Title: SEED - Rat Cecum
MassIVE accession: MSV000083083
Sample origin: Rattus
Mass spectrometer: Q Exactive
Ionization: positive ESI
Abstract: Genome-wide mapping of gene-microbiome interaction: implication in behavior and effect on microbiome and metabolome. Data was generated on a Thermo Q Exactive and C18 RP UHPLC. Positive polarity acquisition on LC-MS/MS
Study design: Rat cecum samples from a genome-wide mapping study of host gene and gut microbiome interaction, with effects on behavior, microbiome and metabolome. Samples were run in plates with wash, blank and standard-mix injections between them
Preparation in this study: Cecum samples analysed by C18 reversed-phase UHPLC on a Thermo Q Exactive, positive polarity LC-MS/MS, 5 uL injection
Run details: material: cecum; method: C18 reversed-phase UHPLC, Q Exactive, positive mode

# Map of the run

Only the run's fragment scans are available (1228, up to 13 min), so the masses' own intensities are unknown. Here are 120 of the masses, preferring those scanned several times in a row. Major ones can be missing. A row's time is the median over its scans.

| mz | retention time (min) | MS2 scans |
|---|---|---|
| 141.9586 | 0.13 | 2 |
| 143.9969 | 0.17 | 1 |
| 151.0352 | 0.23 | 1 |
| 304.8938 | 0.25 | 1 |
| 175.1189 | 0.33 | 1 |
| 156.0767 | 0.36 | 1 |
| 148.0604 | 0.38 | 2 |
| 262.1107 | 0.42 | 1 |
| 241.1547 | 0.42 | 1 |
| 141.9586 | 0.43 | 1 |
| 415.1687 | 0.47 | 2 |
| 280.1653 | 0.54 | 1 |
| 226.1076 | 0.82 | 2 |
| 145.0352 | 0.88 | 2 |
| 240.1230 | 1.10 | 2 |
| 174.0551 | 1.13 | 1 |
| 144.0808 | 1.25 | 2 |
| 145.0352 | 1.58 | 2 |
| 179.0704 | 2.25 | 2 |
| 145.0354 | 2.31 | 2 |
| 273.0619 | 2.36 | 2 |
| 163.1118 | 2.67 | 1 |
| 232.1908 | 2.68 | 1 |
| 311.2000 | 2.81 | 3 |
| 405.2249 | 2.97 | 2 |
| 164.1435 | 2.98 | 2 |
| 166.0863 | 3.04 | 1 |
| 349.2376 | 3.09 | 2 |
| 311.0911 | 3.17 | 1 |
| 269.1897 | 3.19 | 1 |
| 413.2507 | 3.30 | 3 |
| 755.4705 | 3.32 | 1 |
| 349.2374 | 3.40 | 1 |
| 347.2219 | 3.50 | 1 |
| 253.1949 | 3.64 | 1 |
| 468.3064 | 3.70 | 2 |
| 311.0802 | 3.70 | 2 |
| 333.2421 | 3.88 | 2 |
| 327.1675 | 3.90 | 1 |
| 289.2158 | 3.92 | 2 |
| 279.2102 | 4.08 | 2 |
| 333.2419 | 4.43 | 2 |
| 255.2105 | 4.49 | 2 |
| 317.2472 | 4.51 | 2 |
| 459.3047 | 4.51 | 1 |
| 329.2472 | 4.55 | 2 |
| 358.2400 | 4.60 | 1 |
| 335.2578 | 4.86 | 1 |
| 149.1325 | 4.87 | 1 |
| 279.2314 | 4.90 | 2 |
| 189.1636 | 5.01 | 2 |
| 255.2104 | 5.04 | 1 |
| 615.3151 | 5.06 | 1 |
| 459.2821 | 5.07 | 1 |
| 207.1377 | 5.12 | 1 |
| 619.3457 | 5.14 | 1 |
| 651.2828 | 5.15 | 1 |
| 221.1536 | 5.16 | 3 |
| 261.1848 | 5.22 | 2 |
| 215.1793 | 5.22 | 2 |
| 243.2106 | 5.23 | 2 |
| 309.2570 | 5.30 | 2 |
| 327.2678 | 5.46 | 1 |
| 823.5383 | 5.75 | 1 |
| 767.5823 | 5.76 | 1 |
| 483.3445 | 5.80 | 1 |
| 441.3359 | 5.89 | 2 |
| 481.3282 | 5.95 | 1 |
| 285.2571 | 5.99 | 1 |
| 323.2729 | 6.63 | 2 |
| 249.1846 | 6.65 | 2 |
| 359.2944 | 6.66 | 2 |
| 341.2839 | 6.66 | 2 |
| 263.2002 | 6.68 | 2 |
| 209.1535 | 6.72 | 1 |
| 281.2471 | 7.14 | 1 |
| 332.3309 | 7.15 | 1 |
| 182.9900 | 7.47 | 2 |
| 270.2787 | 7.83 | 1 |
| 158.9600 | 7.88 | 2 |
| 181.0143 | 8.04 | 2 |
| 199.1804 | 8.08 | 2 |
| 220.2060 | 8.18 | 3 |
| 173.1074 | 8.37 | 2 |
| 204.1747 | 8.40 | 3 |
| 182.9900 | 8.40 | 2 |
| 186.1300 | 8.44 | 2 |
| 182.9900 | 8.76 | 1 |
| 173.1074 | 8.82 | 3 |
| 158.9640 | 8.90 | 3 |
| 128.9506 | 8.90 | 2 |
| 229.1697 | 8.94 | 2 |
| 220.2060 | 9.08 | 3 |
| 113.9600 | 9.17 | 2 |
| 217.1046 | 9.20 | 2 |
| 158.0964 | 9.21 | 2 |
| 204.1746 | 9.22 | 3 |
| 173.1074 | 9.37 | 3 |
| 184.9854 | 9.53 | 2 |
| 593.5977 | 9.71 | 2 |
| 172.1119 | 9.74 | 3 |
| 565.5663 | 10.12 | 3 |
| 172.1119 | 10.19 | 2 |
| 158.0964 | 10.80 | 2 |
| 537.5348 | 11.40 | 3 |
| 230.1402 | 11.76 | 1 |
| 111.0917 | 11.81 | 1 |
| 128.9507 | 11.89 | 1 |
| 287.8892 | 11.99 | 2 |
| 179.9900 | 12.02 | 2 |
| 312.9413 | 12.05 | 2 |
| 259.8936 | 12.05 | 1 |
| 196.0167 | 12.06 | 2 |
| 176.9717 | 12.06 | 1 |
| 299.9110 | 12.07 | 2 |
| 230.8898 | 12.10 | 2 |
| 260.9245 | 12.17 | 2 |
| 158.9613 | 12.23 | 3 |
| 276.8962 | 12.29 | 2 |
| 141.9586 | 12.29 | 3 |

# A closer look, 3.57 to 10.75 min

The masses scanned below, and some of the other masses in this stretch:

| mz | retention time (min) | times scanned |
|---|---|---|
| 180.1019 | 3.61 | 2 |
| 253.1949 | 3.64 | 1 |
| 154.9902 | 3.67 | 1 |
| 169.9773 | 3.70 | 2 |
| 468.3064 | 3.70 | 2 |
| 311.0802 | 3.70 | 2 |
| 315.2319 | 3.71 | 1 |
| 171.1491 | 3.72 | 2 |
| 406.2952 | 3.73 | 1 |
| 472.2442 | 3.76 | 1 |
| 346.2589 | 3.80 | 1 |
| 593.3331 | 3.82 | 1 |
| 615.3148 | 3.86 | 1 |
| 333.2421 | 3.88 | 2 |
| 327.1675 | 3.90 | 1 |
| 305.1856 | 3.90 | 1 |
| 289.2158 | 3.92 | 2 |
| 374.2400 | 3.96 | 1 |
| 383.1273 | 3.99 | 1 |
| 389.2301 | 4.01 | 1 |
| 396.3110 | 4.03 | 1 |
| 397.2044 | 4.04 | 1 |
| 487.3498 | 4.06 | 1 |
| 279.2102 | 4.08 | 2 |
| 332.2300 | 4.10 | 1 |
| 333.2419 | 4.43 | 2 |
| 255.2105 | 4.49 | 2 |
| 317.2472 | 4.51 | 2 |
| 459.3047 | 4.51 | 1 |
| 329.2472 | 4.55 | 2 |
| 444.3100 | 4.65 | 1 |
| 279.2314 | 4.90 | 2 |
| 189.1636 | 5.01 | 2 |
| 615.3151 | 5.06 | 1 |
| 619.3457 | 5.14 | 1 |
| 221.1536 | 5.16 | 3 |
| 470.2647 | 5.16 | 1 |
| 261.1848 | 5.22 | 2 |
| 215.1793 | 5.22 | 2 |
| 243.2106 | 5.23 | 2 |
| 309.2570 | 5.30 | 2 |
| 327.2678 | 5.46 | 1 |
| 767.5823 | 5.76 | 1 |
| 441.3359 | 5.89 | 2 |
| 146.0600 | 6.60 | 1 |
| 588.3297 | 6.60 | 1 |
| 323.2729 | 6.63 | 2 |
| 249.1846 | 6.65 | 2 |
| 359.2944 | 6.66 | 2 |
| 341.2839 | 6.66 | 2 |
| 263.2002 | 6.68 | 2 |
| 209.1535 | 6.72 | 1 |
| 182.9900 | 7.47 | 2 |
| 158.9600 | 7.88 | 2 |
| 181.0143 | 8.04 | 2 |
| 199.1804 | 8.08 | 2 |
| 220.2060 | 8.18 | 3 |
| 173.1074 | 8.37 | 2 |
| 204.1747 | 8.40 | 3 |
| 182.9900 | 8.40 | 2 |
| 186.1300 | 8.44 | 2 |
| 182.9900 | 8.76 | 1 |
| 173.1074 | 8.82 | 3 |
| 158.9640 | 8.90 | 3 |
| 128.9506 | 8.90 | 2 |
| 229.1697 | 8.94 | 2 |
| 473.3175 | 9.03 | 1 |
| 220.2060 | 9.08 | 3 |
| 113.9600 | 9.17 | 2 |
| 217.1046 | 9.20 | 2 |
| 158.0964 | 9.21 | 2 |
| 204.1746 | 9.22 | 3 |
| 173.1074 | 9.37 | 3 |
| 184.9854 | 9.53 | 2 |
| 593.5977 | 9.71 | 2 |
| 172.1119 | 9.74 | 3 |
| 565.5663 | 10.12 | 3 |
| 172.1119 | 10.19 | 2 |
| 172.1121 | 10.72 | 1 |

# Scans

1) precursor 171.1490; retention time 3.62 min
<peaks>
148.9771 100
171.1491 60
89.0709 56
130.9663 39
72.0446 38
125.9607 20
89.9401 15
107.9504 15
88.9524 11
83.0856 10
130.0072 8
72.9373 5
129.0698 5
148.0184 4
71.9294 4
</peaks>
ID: Tentative composition C9H19N2O+.

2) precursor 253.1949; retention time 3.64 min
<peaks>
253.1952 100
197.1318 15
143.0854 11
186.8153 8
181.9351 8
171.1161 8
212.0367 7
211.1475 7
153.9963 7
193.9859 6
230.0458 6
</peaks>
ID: Tentative composition C19H25+.

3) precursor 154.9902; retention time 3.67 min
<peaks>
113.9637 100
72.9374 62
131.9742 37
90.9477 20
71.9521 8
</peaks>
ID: Likely inorganic or metal-containing ion.

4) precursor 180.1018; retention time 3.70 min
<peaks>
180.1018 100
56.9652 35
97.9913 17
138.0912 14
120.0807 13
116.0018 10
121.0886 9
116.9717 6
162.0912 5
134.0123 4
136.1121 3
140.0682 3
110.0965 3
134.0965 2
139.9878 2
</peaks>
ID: Ion formula C10H14NO2+; adduct and structure open.

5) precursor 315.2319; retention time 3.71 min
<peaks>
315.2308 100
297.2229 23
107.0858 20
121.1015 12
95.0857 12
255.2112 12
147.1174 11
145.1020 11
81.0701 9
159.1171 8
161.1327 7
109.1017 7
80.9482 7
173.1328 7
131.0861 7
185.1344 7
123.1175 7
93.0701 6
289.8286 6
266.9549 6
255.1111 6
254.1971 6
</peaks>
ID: Ion formula C21H31O2+; adduct and structure open.
Peak assignments: m/z 315.2308 precursor; m/z 255.2112 C19H27+ (C2H4O2 lost); m/z 173.1328 C13H17+; m/z 161.1327 C12H17+; m/z 159.1171 C12H15+; m/z 147.1174 C11H15+; m/z 145.1020 C11H13+; m/z 131.0861 C10H11+; m/z 123.1175 C9H15+; m/z 121.1015 C9H13+; m/z 109.1017 C8H13+; m/z 107.0858 C8H11+; m/z 95.0857 C7H11+; m/z 93.0701 C7H9+; m/z 81.0701 C6H9+
Candidates, with the chance of each: 16-Dehydropregnenolone, CC(=O)C1=CCC2C3CC=C4CC(O)CCC4(C)C3CCC12C as [M+H]+ (0.10); 5beta-dihydrodeoxycorticosterone, CC12CCC(=O)CC1CCC1C2CCC2(C)C(C(=O)CO)CCC12 as [M+H-H2O]+ (0.05); none of these (0.85)

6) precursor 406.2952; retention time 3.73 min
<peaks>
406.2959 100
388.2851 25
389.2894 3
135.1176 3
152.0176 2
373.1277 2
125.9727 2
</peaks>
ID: Ion formula C24H40NO4+; adduct and structure open. A better scan would help confirm this.
Peak assignments: m/z 406.2959 precursor; m/z 388.2851 C24H38NO3+ (H2O lost); m/z 135.1176 C10H15+
Candidates for C24H39NO4 [M+H]+, with the chance of each: CC(CC(O)C=CC1C(O)CC2C1CC1CCCC(C(=O)O)N12)C1CCCCC1 (0.06); CC(CC1CCCCC1)C(O)C=CC1C(O)CC2C1CC1CCCC(C(=O)O)N12 (0.05); CC(C(O)C=CC1C(O)CC2C1CC1CCCC(C(=O)O)N12)C1CCCCCC1 (0.03); none of these (0.86)

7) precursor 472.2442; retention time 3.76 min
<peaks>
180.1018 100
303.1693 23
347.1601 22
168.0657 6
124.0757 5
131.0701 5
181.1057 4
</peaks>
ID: Low-mass fragments fit 168.0657 C8H10NO3+, 124.0757 C7H10NO+. Ranked ion formulas (unconfirmed): C25H34N3O6+, score 0.46.

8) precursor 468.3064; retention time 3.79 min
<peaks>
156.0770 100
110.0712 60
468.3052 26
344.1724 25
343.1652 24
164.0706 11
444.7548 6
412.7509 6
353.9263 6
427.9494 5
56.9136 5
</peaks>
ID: Tentative composition C24H42N3O6+. Class: Carboxylic acids and derivatives. A better scan would help confirm this.
Peak assignments: m/z 468.3052 precursor; m/z 164.0706 C9H10NO2+; m/z 156.0770 C6H10N3O2+; m/z 110.0712 C5H8N3+

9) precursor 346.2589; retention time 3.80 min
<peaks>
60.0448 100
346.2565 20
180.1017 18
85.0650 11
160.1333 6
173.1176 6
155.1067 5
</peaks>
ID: Tentative composition C18H36NO5+. A better scan would help confirm this.
Peak assignments: m/z 346.2565 precursor; m/z 180.1017 C10H14NO2+; m/z 173.1176 C9H17O3+; m/z 160.1333 C8H18NO2+; m/z 155.1067 C9H15O2+; m/z 85.0650 C5H9O+; m/z 60.0448 C2H6NO+

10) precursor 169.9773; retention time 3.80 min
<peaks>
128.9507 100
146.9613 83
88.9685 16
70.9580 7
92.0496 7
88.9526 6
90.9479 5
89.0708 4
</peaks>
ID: Likely inorganic or metal-containing ion.

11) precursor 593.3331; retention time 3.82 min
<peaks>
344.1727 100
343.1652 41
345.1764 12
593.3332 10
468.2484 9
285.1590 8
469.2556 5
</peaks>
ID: Ion C33H45N4O6+, likely [M+H]+ of C33H44N4O6; structure open. Class: Tetrapyrroles and derivatives.
Peak assignments: m/z 593.3332 precursor; m/z 468.2484 C26H34N3O5+; m/z 344.1727 C19H24N2O4+•; m/z 343.1652 C19H23N2O4+; m/z 285.1590 C17H21N2O2+
Candidates for C33H44N4O6 [M+H]+, with the chance of each: CCC1=C(C)C(Cc2[nH]c(C=C3N=C(CC4NC(=O)C(C)C4CC)C(C)=C3CCC(=O)O)c(CCC(=O)O)c2C)NC1=O (in silico) (0.16); none of these (0.84)

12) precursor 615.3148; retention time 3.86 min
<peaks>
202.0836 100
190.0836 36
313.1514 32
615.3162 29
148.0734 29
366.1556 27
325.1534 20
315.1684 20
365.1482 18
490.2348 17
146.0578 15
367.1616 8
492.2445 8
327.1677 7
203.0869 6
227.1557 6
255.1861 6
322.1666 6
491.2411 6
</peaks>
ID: Appears at about the same time as scan 11, and together they fit one molecule, C33H44N4O6, as [M+H]+ there and [M+Na]+ here. Tentatively Urobilinogen, CCC1=C(C)C(Cc2[nH]c(Cc3[nH]c(CC4NC(=O)C(C)=C4CC)c(C)c3CCC(=O)O)c(CCC(=O)O)c2C)NC1=O (C33H44N4O6, [M+Na]+).
Peak assignments: m/z 615.3162 precursor; m/z 366.1556 C19H23N2NaO4+•; m/z 327.1677 C17H24N2NaO3+; m/z 315.1684 C16H24N2NaO3+; m/z 255.1861 C17H23N2+; m/z 202.0836 C10H13NNaO2+; m/z 190.0836 C9H13NNaO2+; m/z 148.0734 C7H11NNaO+; m/z 146.0578 C7H9NNaO+
Candidates for C33H44N4O6 [M+Na]+, with the chance of each: Urobilinogen, CCC1=C(C)C(Cc2[nH]c(Cc3[nH]c(CC4NC(=O)C(C)=C4CC)c(C)c3CCC(=O)O)c(CCC(=O)O)c2C)NC1=O (0.69); CCC1=C(C)C(Cc2[nH]c(Cc3[nH]c(CC4NC(=O)C(CC)=C4C)c(C)c3CCC(=O)O)c(CCC(=O)O)c2C)NC1=O (0.08); none of these (0.23)

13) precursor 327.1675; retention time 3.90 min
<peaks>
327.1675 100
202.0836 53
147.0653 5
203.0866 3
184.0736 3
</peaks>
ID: Tentative composition C17H24N2NaO3+.
Peak assignments: m/z 327.1675 precursor; m/z 202.0836 C10H13NNaO2+

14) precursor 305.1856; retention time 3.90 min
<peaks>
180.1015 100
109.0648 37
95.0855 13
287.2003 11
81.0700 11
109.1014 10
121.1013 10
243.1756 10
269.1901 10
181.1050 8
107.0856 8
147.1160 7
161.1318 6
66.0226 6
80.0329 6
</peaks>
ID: Tentative composition C17H25N2O3+. A better scan would help confirm this.
Peak assignments: m/z 180.1015 C10H14NO2+; m/z 161.1318 C12H17+; m/z 147.1160 C11H15+; m/z 121.1013 C9H13+; m/z 109.1014 C8H13+; m/z 109.0648 C7H9O+; m/z 107.0856 C8H11+; m/z 95.0855 C7H11+; m/z 81.0700 C6H9+

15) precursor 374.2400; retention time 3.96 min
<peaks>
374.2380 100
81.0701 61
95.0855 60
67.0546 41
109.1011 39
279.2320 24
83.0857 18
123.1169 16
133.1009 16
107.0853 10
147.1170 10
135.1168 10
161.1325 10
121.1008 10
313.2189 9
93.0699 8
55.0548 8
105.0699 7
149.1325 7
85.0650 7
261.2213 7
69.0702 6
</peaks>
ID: Low-mass fragments fit 161.1325 C12H17+, 149.1325 C11H17+, 147.1170 C11H15+, 135.1168 C10H15+, 133.1009 C10H13+, 123.1169 C9H15+, 121.1008 C9H13+, 109.1011 C8H13+, 107.0853 C8H11+, 105.0699 C8H9+, 95.0855 C7H11+, 93.0699 C7H9+, 85.0650 C5H9O+, 83.0857 C6H11+, 81.0701 C6H9+, 69.0702 C5H9+, 67.0546 C5H7+, 55.0548 C4H7+.

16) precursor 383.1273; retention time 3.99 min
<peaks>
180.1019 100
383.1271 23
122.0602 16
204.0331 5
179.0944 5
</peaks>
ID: Low-mass fragments fit 122.0602 C7H8NO+. Ranked ion formulas (unconfirmed): C17H23N2O6S+, score 0.25.

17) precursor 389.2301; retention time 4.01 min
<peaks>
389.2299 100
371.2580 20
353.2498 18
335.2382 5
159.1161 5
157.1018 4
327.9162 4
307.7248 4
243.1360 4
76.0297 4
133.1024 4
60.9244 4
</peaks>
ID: Tentative composition C21H34NaO5+. A better scan would help confirm this.

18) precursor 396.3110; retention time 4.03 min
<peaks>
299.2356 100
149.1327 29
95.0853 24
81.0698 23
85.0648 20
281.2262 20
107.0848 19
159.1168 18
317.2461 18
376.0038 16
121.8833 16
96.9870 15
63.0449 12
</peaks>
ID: Ion formula C23H42NO4+; adduct and structure open. Class: Steroids and steroid derivatives.
Peak assignments: m/z 281.2262 C21H29+; m/z 159.1168 C12H15+; m/z 149.1327 C11H17+; m/z 107.0848 C8H11+; m/z 95.0853 C7H11+; m/z 85.0648 C5H9O+; m/z 81.0698 C6H9+; m/z 63.0449 C2H7O2+
Candidates for C23H38O4 [M+NH4]+, with the chance of each: CC(=O)C1C(OCCO)CC2C3CCC4CC(O)CCC4(C)C3CCC21C (0.12); CC(O)C1CCC2C3CCC4CC(O)CCC4(C)C3CC3(OCCO3)C12C (0.08); CC1(C2CCC3C4CCC5CC(O)CCC5(C)C4C(O)CC32C)OCCO1 (0.04); CC(=O)C1CCC2C3CCC4CC(O)C(OCCO)CC4(C)C3CCC12C (in silico) (0.03); none of these (0.73)

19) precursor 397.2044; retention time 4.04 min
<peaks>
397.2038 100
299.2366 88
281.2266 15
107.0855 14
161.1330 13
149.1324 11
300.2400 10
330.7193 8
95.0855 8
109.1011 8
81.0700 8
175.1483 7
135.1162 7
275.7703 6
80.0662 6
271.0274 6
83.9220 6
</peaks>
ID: Ion C21H33O5S+, likely [M+H]+ of C21H32O5S; structure open. Class: Steroids and steroid derivatives.
Peak assignments: m/z 397.2038 precursor; m/z 299.2366 C21H31O+ (H2O4S lost); m/z 175.1483 C13H19+; m/z 161.1330 C12H17+; m/z 149.1324 C11H17+; m/z 135.1162 C10H15+; m/z 109.1011 C8H13+; m/z 107.0855 C8H11+; m/z 95.0855 C7H11+; m/z 81.0700 C6H9+
Candidates for C21H32O5S [M+H]+, with the chance of each: CC(=O)C1=CCC2C3CCC4CC(OS(=O)(=O)O)CCC4(C)C3CCC12C (in silico) (0.09); CC(=O)C1CCC2C3CC=C4CCCC(OS(=O)(=O)O)C4(C)C3CCC12C (0.03); none of these (0.88)

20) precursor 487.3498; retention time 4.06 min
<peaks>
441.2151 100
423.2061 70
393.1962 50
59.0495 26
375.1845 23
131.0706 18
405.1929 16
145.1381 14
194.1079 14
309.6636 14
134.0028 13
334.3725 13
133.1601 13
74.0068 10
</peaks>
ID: Low-mass fragments fit 131.0706 C6H11O3+, 59.0495 C3H7O+.

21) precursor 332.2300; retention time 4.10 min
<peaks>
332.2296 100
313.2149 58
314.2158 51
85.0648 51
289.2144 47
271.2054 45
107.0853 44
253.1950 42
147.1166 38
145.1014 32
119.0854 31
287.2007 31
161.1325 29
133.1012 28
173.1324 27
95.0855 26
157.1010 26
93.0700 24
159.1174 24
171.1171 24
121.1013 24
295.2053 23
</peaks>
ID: Ion formula C21H31O3+; adduct and structure open. The selected precursor is its M+1 isotope peak.

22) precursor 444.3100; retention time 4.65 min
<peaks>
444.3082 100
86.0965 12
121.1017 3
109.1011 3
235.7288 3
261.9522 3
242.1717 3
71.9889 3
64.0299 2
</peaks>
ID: Tentative composition C27H42NO4+.
Peak assignments: m/z 444.3082 precursor; m/z 121.1017 C9H13+; m/z 109.1011 C8H13+; m/z 86.0965 C5H12N+; m/z 64.0299 C5H4+•

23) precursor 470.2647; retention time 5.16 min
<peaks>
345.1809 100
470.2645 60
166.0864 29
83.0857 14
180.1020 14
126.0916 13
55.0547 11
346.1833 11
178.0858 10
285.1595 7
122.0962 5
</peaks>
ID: Ranked ion formulas (unconfirmed): C26H36N3O5+, score 0.60. Top candidate: [M+H]+ of C26H35N3O5. Assuming C26H36N3O5+: fragment formulas: 345.1809 C19H25N2O4+, 285.1595 C17H21N2O2+, 180.1020 C10H14NO2+, 178.0858 C10H12NO2+, 166.0864 C9H12NO2+, 126.0916 C7H12NO+, 122.0962 C8H12N+, 83.0857 C6H11+, 55.0547 C4H7+.

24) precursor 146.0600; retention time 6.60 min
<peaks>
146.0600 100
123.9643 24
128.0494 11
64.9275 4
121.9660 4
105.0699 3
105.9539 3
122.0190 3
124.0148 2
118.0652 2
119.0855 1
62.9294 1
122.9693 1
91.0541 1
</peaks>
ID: Tentative composition C9H8NO+.

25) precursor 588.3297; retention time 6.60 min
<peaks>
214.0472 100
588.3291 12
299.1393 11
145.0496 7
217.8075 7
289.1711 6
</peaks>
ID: Tentative composition C29H51NO9P+.
Peak assignments: m/z 588.3291 precursor; m/z 214.0472 C5H13NO6P+; m/z 145.0496 C6H9O4+

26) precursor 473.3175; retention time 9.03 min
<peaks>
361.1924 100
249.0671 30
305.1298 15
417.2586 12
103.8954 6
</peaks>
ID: Ion C29H46O3P+, likely [M+H]+ of C29H45O3P; structure open. Class: Benzene and substituted derivatives. A better scan would help confirm this.
Peak assignments: m/z 361.1924 C21H30O3P+; m/z 305.1298 C17H22O3P+; m/z 249.0671 C13H14O3P+
Candidates for C29H45O3P [M+H]+, with the chance of each: CC(C)(C)c1ccc(OP(C)(=O)Oc2ccc(C(C)(C)C)cc2C(C)(C)C)c(C(C)(C)C)c1 (0.22); bis(2,4-ditert-butylphenyl) methyl phosphite, COP(Oc1ccc(C(C)(C)C)cc1C(C)(C)C)Oc1ccc(C(C)(C)C)cc1C(C)(C)C (0.12); Cc1cc(C(C)(C)C)c(OP(O)Oc2ccc(C(C)(C)C)cc2C(C)(C)C)c(C(C)(C)C)c1 (0.10); none of these (0.56)

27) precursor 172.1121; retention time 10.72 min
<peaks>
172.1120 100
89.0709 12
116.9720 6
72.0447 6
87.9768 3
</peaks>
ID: Tentative composition C12H14N+. A better scan would help confirm this.

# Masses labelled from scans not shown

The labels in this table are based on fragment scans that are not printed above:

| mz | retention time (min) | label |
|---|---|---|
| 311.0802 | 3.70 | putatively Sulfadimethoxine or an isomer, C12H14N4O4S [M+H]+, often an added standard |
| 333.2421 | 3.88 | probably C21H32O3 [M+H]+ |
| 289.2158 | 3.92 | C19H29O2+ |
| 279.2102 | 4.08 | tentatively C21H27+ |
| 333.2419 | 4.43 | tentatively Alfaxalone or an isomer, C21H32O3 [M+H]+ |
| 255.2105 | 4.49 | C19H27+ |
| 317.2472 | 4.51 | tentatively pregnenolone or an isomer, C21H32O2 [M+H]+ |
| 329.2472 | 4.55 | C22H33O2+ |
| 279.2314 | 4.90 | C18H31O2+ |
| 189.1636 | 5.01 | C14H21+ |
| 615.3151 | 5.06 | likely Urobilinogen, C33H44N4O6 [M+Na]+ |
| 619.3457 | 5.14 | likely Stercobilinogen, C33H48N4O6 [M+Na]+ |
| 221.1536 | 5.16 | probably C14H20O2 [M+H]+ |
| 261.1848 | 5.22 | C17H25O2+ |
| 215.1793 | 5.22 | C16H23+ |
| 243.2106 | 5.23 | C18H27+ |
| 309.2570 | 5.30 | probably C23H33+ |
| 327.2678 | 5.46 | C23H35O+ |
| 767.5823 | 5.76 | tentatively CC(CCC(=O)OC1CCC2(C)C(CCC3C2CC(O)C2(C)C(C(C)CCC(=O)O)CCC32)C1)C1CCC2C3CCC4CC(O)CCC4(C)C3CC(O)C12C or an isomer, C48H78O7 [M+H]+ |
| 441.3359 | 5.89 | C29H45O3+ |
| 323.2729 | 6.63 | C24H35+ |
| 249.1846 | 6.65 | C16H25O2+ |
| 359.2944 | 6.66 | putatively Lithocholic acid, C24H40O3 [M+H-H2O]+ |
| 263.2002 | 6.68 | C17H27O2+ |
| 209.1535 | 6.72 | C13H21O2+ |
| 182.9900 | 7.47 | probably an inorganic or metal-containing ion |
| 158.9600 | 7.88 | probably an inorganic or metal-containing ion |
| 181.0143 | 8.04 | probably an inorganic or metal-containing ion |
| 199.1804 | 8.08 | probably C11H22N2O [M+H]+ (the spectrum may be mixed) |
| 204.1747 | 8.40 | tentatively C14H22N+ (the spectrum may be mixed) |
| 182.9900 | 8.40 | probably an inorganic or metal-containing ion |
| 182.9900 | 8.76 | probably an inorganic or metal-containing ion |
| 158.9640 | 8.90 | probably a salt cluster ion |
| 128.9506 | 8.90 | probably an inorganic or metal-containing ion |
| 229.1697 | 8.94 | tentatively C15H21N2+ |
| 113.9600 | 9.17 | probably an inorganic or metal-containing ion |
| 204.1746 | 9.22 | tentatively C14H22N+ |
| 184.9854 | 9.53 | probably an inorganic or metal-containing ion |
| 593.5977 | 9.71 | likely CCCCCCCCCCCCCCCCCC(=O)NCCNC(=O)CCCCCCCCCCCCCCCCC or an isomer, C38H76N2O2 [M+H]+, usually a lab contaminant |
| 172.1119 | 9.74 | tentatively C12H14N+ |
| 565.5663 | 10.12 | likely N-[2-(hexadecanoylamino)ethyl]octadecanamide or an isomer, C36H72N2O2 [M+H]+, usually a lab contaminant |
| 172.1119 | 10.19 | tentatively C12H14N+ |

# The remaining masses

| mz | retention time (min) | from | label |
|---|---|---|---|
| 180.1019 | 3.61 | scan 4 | probably C10H14NO2+ |
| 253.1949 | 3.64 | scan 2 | tentatively C19H25+ |
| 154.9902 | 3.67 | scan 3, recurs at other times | probably an inorganic or metal-containing ion (perhaps background, or a peak's tail) |
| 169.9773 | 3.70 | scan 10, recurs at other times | probably an inorganic or metal-containing ion (perhaps background, or a peak's tail) |
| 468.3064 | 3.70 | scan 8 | tentatively C24H42N3O6+ |
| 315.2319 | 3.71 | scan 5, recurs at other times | C21H31O2+ (perhaps background, or a peak's tail) |
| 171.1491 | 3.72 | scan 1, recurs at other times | tentatively C9H19N2O+ (perhaps background, or a peak's tail) |
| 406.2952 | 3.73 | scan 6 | probably C24H40NO4+ |
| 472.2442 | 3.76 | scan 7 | unknown |
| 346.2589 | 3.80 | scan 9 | tentatively C18H36NO5+ |
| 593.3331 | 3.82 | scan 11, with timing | probably [M+H]+ of the molecule that gives 615.3148 (tentatively Urobilinogen) |
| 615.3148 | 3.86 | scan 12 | tentatively Urobilinogen, C33H44N4O6 [M+Na]+ |
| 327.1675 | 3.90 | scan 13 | tentatively C17H24N2NaO3+ |
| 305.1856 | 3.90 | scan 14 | tentatively C17H25N2O3+ |
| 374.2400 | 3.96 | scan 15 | unknown |
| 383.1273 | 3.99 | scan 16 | unknown |
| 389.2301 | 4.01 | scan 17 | tentatively C21H34NaO5+ |
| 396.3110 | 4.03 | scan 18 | C23H42NO4+ |
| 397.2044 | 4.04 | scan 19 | probably C21H32O5S [M+H]+ |
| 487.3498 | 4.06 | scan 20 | unknown |
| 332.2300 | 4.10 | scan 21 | perhaps an isotope peak of C21H31O3+ |
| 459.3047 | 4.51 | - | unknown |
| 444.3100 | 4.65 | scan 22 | tentatively C27H42NO4+ |
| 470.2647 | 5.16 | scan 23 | unknown |
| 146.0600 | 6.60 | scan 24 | tentatively C9H8NO+ |
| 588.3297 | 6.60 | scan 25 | tentatively C29H51NO9P+ |
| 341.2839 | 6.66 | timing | probably [M+H-2H2O]+ of the molecule that gives 359.2944 (putatively Lithocholic acid) |
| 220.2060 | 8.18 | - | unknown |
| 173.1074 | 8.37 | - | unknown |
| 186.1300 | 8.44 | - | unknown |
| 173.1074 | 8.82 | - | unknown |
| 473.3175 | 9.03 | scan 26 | probably C29H45O3P [M+H]+ |
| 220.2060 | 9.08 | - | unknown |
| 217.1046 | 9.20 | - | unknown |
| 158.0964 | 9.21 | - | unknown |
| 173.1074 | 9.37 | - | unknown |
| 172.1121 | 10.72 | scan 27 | tentatively C12H14N+ |

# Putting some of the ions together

- At 3.86 min, 2 masses probably come from one molecule, tentatively Urobilinogen (C33H44N4O6): 615.3148 [M+Na]+ and 593.3331 [M+H]+.
- At 6.66 min, 2 masses probably come from one molecule, putatively Lithocholic acid (C24H40O3): 359.2944 [M+H-H2O]+ and 341.2839 [M+H-2H2O]+.